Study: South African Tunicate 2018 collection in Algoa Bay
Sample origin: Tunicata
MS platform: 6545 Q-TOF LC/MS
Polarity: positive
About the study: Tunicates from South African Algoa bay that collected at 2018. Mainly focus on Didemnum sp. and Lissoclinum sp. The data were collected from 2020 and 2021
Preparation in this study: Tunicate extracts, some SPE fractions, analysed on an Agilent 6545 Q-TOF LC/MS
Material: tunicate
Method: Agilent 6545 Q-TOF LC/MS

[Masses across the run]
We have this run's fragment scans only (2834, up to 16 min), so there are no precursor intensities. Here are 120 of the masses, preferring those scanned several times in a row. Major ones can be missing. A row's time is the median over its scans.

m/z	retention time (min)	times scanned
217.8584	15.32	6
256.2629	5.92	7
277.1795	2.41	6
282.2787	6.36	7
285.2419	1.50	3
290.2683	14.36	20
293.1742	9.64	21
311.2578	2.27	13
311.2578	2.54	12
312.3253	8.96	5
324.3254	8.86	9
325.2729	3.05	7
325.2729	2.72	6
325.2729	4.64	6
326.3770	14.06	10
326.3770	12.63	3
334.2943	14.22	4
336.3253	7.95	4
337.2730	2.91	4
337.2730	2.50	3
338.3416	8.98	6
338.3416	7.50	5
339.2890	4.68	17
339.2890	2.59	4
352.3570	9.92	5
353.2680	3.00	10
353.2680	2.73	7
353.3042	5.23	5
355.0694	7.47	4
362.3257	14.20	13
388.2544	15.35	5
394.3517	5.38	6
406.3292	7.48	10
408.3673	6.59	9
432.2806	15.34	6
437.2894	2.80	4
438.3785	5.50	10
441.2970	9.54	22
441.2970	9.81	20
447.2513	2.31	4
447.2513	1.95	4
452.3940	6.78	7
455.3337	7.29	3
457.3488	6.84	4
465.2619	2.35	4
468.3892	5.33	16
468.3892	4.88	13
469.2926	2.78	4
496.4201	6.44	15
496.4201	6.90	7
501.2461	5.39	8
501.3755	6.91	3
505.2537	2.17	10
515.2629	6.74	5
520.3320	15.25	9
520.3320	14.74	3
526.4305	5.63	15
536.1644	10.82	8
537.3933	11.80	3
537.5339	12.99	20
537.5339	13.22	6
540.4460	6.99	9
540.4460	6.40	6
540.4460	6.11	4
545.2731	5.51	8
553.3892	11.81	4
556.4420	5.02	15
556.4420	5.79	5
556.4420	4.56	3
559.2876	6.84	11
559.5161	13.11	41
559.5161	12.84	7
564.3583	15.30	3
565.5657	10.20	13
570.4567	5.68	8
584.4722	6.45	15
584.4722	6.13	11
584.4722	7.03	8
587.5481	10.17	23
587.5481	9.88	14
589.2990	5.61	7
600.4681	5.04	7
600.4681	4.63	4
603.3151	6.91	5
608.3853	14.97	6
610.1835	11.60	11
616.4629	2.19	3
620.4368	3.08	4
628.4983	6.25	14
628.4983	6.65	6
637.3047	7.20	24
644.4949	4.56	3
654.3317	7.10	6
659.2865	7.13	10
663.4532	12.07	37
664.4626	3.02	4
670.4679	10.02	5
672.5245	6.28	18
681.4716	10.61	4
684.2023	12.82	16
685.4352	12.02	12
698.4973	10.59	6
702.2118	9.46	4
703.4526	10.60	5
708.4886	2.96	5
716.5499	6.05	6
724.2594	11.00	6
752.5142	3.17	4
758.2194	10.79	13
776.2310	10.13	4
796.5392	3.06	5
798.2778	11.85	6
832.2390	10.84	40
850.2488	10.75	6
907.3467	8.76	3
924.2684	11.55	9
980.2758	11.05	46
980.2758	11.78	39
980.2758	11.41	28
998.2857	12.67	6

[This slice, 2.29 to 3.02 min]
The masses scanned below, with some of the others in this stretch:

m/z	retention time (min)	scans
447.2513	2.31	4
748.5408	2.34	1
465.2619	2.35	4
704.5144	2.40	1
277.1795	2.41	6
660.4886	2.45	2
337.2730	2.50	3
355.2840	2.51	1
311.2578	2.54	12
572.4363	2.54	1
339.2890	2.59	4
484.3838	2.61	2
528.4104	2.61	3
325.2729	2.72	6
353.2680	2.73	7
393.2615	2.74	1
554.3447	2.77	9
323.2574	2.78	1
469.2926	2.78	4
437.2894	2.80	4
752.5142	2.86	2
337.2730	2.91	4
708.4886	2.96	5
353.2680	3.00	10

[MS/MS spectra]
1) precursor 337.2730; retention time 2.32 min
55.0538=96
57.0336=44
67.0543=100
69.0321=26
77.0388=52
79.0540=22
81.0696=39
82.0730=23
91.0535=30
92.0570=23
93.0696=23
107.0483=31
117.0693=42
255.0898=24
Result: Composition C21H37O3+; not identified further. Estimated probability 0.99.
Fragment ions: 55.0538: C4H7+; 57.0336: C3H5O+; 67.0543: C5H7+; 77.0388: C6H5+; 79.0540: C6H7+; 81.0696: C6H9+; 91.0535: C7H7+; 93.0696: C7H9+; 107.0483: C7H7O+; 117.0693: C9H9+

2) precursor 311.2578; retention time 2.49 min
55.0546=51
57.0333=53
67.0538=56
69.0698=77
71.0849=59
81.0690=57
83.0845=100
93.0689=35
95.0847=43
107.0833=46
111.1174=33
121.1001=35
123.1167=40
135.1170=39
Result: Composition C19H35O3+; not identified further. Estimated probability 0.98.
Fragment ions: 55.0546: C4H7+; 57.0333: C3H5O+; 67.0538: C5H7+; 69.0698: C5H9+; 71.0849: C5H11+; 81.0690: C6H9+; 83.0845: C6H11+; 93.0689: C7H9+; 95.0847: C7H11+; 111.1174: C8H15+; 123.1167: C9H15+ (loss of C10H20O3); 135.1170: C10H15+ (loss of C9H20O3)

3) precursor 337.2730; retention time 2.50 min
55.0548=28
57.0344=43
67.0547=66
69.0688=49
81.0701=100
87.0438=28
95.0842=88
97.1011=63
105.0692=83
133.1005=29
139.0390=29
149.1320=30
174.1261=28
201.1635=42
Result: Tentatively the lipid MG 18:2 (C21H38O4, [M+H-H2O]+). Estimated probability 0.57.
Fragment ions: 55.0548: C4H7+; 57.0344: C3H5O+; 67.0547: C5H7+; 81.0701: C6H9+; 87.0438: C4H7O2+; 97.1011: C7H13+; 105.0692: C8H9+; 133.1005: C10H13+; 139.0390: C7H7O3+ (loss of C14H30); 149.1320: C11H17+ (loss of C10H20O3)

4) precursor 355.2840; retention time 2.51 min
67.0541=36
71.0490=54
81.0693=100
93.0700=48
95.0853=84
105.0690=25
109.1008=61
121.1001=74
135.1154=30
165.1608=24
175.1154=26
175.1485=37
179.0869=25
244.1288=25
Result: Composition C21H39O4+; not identified further.

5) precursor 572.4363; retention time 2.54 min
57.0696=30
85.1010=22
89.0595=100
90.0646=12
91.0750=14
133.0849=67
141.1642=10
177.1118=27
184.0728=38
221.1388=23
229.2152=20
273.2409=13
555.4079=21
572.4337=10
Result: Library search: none. Formula: undetermined. Mass differences fit NH3 to 555.4079. By mass alone: 141.1642 C10H21+, 91.0750 C4H11O2+, 89.0595 C4H9O2+, 85.1010 C6H13+, 57.0696 C4H9+. Possible markers: 89.0595 (polyethylene glycol unit).

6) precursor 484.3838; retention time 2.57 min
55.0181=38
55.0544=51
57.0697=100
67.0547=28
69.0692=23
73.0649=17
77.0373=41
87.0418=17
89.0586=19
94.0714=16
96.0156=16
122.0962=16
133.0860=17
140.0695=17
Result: Best ion formula, uncertain: C24H54NO8+. This scan alone may not settle the call. Estimated probability 0.72.
Chance of each structure for C24H50O8 [M+NH4]+: 28% CCCCCCCCCCOCCOCCOCCOCCOCCOCCOCCO; 3% CCCCCCCCCCC(O)COCCOCCOCCOCCOCCOCCO; 69% something else
Fragment ions: 55.0181: C3H3O+; 55.0544: C4H7+; 57.0697: C4H9+; 67.0547: C5H7+; 69.0692: C5H9+; 73.0649: C4H9O+; 133.0860: C6H13O3+

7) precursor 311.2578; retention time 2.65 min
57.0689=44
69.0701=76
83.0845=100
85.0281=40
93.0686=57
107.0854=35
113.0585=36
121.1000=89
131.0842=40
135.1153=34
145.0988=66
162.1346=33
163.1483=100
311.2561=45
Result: Composition C19H35O3+; not identified further.

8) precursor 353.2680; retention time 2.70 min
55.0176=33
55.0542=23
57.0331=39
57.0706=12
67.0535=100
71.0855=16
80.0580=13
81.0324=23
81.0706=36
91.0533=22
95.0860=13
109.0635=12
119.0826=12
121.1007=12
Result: Composition C21H37O4+; not identified further. Estimated probability 0.98.
Fragment ions: 55.0176: C3H3O+; 55.0542: C4H7+; 57.0331: C3H5O+; 57.0706: C4H9+; 67.0535: C5H7+; 71.0855: C5H11+; 81.0706: C6H9+; 91.0533: C7H7+; 95.0860: C7H11+; 121.1007: C9H13+

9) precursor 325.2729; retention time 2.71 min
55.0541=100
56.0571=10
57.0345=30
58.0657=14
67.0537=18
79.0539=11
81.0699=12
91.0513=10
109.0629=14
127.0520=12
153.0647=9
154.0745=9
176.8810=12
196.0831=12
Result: Best ion formula, uncertain: C20H37O3+. This scan alone may not settle the call. Estimated probability 0.80.
Fragment ions: 55.0541: C4H7+; 67.0537: C5H7+; 79.0539: C6H7+; 81.0699: C6H9+

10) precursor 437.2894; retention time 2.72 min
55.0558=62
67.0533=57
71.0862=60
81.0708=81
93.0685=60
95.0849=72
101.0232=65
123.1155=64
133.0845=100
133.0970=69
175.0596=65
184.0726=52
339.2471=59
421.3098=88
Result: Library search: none. Formula: undetermined. By mass alone: 133.0970 C5H13N2O2+, 101.0232 C4H5O3+, 95.0849 C7H11+, 71.0862 C5H11+.

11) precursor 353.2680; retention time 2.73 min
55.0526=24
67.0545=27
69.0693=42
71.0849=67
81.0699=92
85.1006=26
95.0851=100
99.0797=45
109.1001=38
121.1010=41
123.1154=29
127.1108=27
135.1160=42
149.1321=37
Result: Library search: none. Formula: undetermined. By mass alone: 149.1321 C11H17+, 135.1160 C10H15+, 121.1010 C9H13+, 95.0851 C7H11+, 85.1006 C6H13+, 81.0699 C6H9+, 71.0849 C5H11+, 69.0693 C5H9+, 67.0545 C5H7+.

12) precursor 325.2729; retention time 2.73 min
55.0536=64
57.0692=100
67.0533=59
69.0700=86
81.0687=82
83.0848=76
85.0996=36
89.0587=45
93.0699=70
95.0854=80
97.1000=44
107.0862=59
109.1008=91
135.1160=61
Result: Best ion formula, uncertain: C20H37O3+. Estimated probability 0.81.
Fragment ions: 55.0536: C4H7+; 57.0692: C4H9+; 67.0533: C5H7+; 69.0700: C5H9+; 83.0848: C6H11+; 93.0699: C7H9+; 95.0854: C7H11+; 107.0862: C8H11+; 109.1008: C8H13+; 135.1160: C10H15+ (loss of C10H22O3)

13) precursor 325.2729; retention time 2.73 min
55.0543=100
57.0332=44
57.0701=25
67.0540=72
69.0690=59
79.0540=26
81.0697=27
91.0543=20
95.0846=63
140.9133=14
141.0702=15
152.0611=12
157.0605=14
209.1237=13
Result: Tentatively the lipid MG 17:1 (C20H38O4, [M+H-H2O]+). Estimated probability 0.71.
Fragment ions: 55.0543: C4H7+; 57.0332: C3H5O+; 57.0701: C4H9+; 67.0540: C5H7+; 69.0690: C5H9+; 79.0540: C6H7+; 81.0697: C6H9+; 91.0543: C7H7+; 95.0846: C7H11+

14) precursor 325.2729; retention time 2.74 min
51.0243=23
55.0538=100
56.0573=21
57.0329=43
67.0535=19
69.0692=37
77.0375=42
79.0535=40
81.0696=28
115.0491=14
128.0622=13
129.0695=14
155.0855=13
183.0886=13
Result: Best ion formula, uncertain: C20H37O3+. Estimated probability 0.69.
Fragment ions: 55.0538: C4H7+; 57.0329: C3H5O+; 67.0535: C5H7+; 69.0692: C5H9+; 77.0375: C6H5+; 79.0535: C6H7+; 81.0696: C6H9+; 129.0695: C10H9+

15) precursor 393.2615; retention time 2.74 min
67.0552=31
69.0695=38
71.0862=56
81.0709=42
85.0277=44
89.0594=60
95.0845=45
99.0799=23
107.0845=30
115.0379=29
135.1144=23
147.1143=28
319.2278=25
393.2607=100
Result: Composition C21H38NaO5+; not identified further. This ion alone may not settle the call. Estimated probability 0.91.
Fragment ions: 67.0552: C5H7+; 69.0695: C5H9+; 71.0862: C5H11+; 85.0277: C4H5O2+; 99.0799: C6H11O+; 107.0845: C8H11+; 319.2278: C20H31O3+; 393.2607: C21H38NaO5+ (precursor)

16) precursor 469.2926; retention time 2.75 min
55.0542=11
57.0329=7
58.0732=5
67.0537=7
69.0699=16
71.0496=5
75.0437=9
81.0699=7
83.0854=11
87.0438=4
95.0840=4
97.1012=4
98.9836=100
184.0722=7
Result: Best ion formula, uncertain: C22H46O8P+. Estimated probability 0.57.
Fragment ions: 55.0542: C4H7+; 57.0329: C3H5O+; 67.0537: C5H7+; 69.0699: C5H9+; 71.0496: C4H7O+; 75.0437: C3H7O2+; 81.0699: C6H9+; 83.0854: C6H11+; 98.9836: H4O4P+

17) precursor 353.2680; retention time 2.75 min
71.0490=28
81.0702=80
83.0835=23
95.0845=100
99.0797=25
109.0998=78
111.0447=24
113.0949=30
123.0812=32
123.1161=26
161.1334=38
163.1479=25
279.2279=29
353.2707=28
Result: Composition C21H37O4+; not identified further.

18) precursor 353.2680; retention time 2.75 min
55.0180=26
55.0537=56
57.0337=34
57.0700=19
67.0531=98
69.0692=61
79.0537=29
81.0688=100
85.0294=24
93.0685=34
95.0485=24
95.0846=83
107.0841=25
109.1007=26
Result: C21H37O4+; most likely C21H36O4 as [M+H]+. No structure assigned.

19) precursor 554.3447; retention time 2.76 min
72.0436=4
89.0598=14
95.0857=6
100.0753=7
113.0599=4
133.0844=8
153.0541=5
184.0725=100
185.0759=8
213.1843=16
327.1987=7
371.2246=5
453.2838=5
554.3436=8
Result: C26H53NO9P+; most likely C26H52NO9P as [M+H]+. No structure assigned. Estimated probability 0.76. Class: Glycerophospholipids. This scan alone may not settle the call.
Chance of each structure for C26H52NO9P [M+H]+: 16% CC(=O)OC(COCCCCCCCCCCCCCCCC(=O)O)COP(=O)([O-])OCC[N+](C)(C)C; 84% something else
Fragment ions: 72.0436: C3H6NO+; 89.0598: C4H9O2+; 95.0857: C7H11+; 100.0753: C5H10NO+; 113.0599: C6H9O2+; 153.0541: C8H9O3+; 184.0725: C5H15NO4P+; 213.1843: C13H25O2+; 554.3436: C26H53NO9P+ (precursor)

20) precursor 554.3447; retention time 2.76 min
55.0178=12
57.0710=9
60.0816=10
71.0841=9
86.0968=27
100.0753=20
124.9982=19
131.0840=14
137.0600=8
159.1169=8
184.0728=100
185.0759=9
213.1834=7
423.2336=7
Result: Best ion formula, uncertain: C26H53NO9P+. Estimated probability 0.64. Class: Glycerophospholipids.
Fragment ions: 55.0178: C3H3O+; 60.0816: C3H10N+; 86.0968: C5H12N+; 100.0753: C5H10NO+; 137.0600: C8H9O2+; 159.1169: C12H15+; 184.0728: C5H15NO4P+

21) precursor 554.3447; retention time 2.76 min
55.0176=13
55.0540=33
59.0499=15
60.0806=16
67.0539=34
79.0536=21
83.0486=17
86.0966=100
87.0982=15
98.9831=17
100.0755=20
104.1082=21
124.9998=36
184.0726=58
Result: Best ion formula, uncertain: C26H53NO9P+. Estimated probability 0.63. Class: Glycerophospholipids.
Fragment ions: 55.0176: C3H3O+; 55.0540: C4H7+; 59.0499: C3H7O+; 60.0806: C3H10N+; 67.0539: C5H7+; 79.0536: C6H7+; 83.0486: C5H7O+; 86.0966: C5H12N+; 100.0755: C5H10NO+; 124.9998: C2H6O4P+; 184.0726: C5H15NO4P+

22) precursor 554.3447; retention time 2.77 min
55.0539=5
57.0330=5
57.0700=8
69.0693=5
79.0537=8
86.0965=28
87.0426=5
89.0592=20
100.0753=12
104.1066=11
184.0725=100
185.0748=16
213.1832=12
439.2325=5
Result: Tentatively the lipid PC 18:0;O (C26H52NO9P, [M+H]+). Estimated probability 0.57.
Fragment ions: 55.0539: C4H7+; 57.0330: C3H5O+; 57.0700: C4H9+; 69.0693: C5H9+; 79.0537: C6H7+; 86.0965: C5H12N+; 89.0592: C4H9O2+; 100.0753: C5H10NO+; 104.1066: C5H14NO+; 184.0725: C5H15NO4P+

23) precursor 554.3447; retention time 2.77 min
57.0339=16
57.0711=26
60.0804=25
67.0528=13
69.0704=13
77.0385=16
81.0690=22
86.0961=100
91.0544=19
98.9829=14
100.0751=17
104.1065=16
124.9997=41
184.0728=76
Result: Best ion formula, uncertain: C26H53NO9P+. Estimated probability 0.59. Class: Glycerophospholipids.
Fragment ions: 57.0339: C3H5O+; 60.0804: C3H10N+; 69.0704: C5H9+; 77.0385: C6H5+; 81.0690: C6H9+; 86.0961: C5H12N+; 91.0544: C7H7+; 100.0751: C5H10NO+; 104.1065: C5H14NO+; 124.9997: C2H6O4P+; 184.0728: C5H15NO4P+

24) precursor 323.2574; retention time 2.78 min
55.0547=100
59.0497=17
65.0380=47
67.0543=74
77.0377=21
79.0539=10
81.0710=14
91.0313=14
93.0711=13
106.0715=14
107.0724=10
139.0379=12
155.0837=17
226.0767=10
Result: C20H35O3+; most likely C20H34O3 as [M+H]+. No structure assigned. Estimated probability 0.72.
Fragment ions: 55.0547: C4H7+; 59.0497: C3H7O+; 65.0380: C5H5+; 67.0543: C5H7+; 77.0377: C6H5+; 79.0539: C6H7+; 139.0379: C7H7O3+ (loss of C13H28)

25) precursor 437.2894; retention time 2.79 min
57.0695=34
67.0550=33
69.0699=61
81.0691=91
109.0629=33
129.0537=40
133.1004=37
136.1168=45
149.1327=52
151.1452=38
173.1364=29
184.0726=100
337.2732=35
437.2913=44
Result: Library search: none. Formula: undetermined. By mass alone: 149.1327 C11H17+, 133.1004 C10H13+, 81.0691 C6H9+, 69.0699 C5H9+, 67.0550 C5H7+, 57.0695 C4H9+.

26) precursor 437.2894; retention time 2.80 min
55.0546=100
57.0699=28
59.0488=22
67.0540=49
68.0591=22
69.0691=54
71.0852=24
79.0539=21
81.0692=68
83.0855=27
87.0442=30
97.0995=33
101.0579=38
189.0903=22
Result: Best ion formula, uncertain: C25H41O6+. Estimated probability 0.80.
Fragment ions: 55.0546: C4H7+; 57.0699: C4H9+; 59.0488: C3H7O+; 67.0540: C5H7+; 69.0691: C5H9+; 71.0852: C5H11+; 79.0539: C6H7+; 81.0692: C6H9+; 83.0855: C6H11+; 87.0442: C4H7O2+; 189.0903: C12H13O2+

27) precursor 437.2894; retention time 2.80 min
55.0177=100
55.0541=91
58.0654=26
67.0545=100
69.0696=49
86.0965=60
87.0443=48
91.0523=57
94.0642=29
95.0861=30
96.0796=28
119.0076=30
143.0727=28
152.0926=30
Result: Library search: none. Formula: undetermined. By mass alone: 95.0861 C7H11+, 94.0642 C6H8N+, 87.0443 C4H7O2+, 86.0965 C5H12N+, 69.0696 C5H9+, 67.0545 C5H7+, 58.0654 C3H8N+, 55.0541 C4H7+, 55.0177 C3H3O+. Possible markers: 86.0965 (leucine or isoleucine immonium).

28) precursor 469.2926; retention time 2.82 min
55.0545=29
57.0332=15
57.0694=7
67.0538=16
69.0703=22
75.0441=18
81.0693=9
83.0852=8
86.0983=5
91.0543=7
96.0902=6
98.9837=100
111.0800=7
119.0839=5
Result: Tentatively the lipid LPG O-16:1 (C22H45O8P, [M+H]+). This scan alone may not settle the call. Estimated probability 0.51.
Fragment ions: 55.0545: C4H7+; 57.0332: C3H5O+; 57.0694: C4H9+; 67.0538: C5H7+; 69.0703: C5H9+; 75.0441: C3H7O2+; 81.0693: C6H9+; 83.0852: C6H11+; 91.0543: C7H7+; 98.9837: H4O4P+; 111.0800: C7H11O+

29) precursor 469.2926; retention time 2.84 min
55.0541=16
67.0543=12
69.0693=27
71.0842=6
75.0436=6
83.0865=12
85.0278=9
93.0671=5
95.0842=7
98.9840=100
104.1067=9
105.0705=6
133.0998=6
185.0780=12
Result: Tentatively the lipid LPG O-16:1 (C22H45O8P, [M+H]+). This scan alone may not settle the call. Estimated probability 0.52.
Fragment ions: 55.0541: C4H7+; 67.0543: C5H7+; 69.0693: C5H9+; 75.0436: C3H7O2+; 85.0278: C4H5O2+; 98.9840: H4O4P+; 105.0705: C8H9+

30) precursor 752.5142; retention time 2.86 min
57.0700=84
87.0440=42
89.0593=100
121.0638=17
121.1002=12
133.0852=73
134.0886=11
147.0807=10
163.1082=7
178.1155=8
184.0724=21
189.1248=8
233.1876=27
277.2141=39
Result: Likely CC(C)(C)CC(C)(C)c1ccc(OCCOCCOCCOCCOCCOCCOCCOCCOCCOCCOCCOCCO)cc1 (C38H70O13, [M+NH4]+). Estimated probability 0.72. Class: Benzene and substituted derivatives.
Chance of each structure for C38H70O13 [M+NH4]+: 72% CC(C)(C)CC(C)(C)c1ccc(OCCOCCOCCOCCOCCOCCOCCOCCOCCOCCOCCOCCO)cc1; 4% CCCCCCCCc1ccc(OCCOCCOCCOCCOCCOCCOCCOCCOCCOCCOCCOCCO)cc1; 24% something else
Fragment ions: 57.0700: C4H9+ (*C(C)(C)C); 87.0440: C4H7O2+; 89.0593: C4H9O2+ (*CCOCCO); 121.0638: C8H9O+; 121.1002: C9H13+; 133.0852: C6H13O3+ (*CCOCCOCCO); 147.0807: C10H11O+

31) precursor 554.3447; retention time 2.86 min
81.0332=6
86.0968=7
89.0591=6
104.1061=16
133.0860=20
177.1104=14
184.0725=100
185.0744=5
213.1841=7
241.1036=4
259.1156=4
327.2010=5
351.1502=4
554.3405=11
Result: C26H53NO9P+; most likely C26H52NO9P as [M+H]+. No structure assigned. Estimated probability 0.74. Class: Glycerophospholipids.
Chance of each structure for C26H52NO9P [M+H]+: 38% CC(=O)OC(COCCCCCCCCCCCCCCCC(=O)O)COP(=O)([O-])OCC[N+](C)(C)C; 62% something else
Fragment ions: 81.0332: C5H5O+; 86.0968: C5H12N+; 89.0591: C4H9O2+; 104.1061: C5H14NO+; 133.0860: C6H13O3+; 184.0725: C5H15NO4P+; 213.1841: C13H25O2+; 554.3405: C26H53NO9P+ (precursor)

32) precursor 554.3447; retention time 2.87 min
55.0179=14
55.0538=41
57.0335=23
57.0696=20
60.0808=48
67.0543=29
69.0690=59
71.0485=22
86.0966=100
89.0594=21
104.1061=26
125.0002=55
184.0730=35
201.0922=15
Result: C26H53NO9P+; most likely C26H52NO9P as [M+H]+. No structure assigned. Estimated probability 0.83. Class: Glycerophospholipids.
Chance of each structure for C26H52NO9P [M+H]+: 19% CC(=O)OC(COCCCCCCCCCCCCCCCC(=O)O)COP(=O)([O-])OCC[N+](C)(C)C; 81% something else
Fragment ions: 55.0179: C3H3O+; 55.0538: C4H7+; 57.0335: C3H5O+; 57.0696: C4H9+; 60.0808: C3H10N+; 67.0543: C5H7+; 69.0690: C5H9+; 71.0485: C4H7O+; 86.0966: C5H12N+; 89.0594: C4H9O2+; 104.1061: C5H14NO+; 125.0002: C2H6O4P+; 184.0730: C5H15NO4P+

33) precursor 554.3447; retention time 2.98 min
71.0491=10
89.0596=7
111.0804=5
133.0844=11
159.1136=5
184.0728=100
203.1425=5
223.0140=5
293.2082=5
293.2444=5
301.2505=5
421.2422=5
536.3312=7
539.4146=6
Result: Best ion formula, uncertain: C26H53NO9P+. Estimated probability 0.57. Class: Glycerophospholipids.
Fragment ions: 71.0491: C4H7O+; 89.0596: C4H9O2+; 111.0804: C7H11O+; 184.0728: C5H15NO4P+; 203.1425: C14H19O+

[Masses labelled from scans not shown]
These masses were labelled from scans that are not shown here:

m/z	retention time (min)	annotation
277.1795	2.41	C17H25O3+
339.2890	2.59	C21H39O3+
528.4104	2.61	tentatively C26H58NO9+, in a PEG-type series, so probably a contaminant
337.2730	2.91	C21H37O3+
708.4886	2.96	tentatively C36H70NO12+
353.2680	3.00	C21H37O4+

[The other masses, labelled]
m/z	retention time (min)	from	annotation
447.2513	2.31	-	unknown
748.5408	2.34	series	probably an ethoxylated polymer, in a series 44.026 Da apart in neutral mass
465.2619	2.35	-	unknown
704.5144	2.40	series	probably an ethoxylated polymer, in a series 44.026 Da apart in neutral mass
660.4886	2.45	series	probably an ethoxylated polymer, in a series 44.026 Da apart in neutral mass
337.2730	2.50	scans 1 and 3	tentatively MG 18:2, C21H38O4 [M+H-H2O]+
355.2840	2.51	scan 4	probably C21H39O4+
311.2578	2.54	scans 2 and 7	C19H35O3+
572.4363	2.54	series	probably an ethoxylated polymer, in a series 44.026 Da apart in neutral mass
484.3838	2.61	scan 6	tentatively C24H54NO8+, in a PEG-type series, so probably a contaminant
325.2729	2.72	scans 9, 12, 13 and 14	tentatively MG 17:1, C20H38O4 [M+H-H2O]+
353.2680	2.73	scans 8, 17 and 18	probably C21H36O4 [M+H]+
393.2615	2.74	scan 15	probably C21H38NaO5+
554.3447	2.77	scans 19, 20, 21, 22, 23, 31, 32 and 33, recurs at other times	tentatively PC 18:0;O, C26H52NO9P [M+H]+ (perhaps background, or a peak's tail)
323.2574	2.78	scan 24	probably C20H34O3 [M+H]+
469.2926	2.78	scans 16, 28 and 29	tentatively LPG O-16:1, C22H45O8P [M+H]+
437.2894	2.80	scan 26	tentatively C25H41O6+
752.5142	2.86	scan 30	likely CC(C)(C)CC(C)(C)c1ccc(OCCOCCOCCOCCOCCOCCOCCOCCOCCOCCOCCOCCO)cc1, C38H70O13 [M+NH4]+, usually a lab contaminant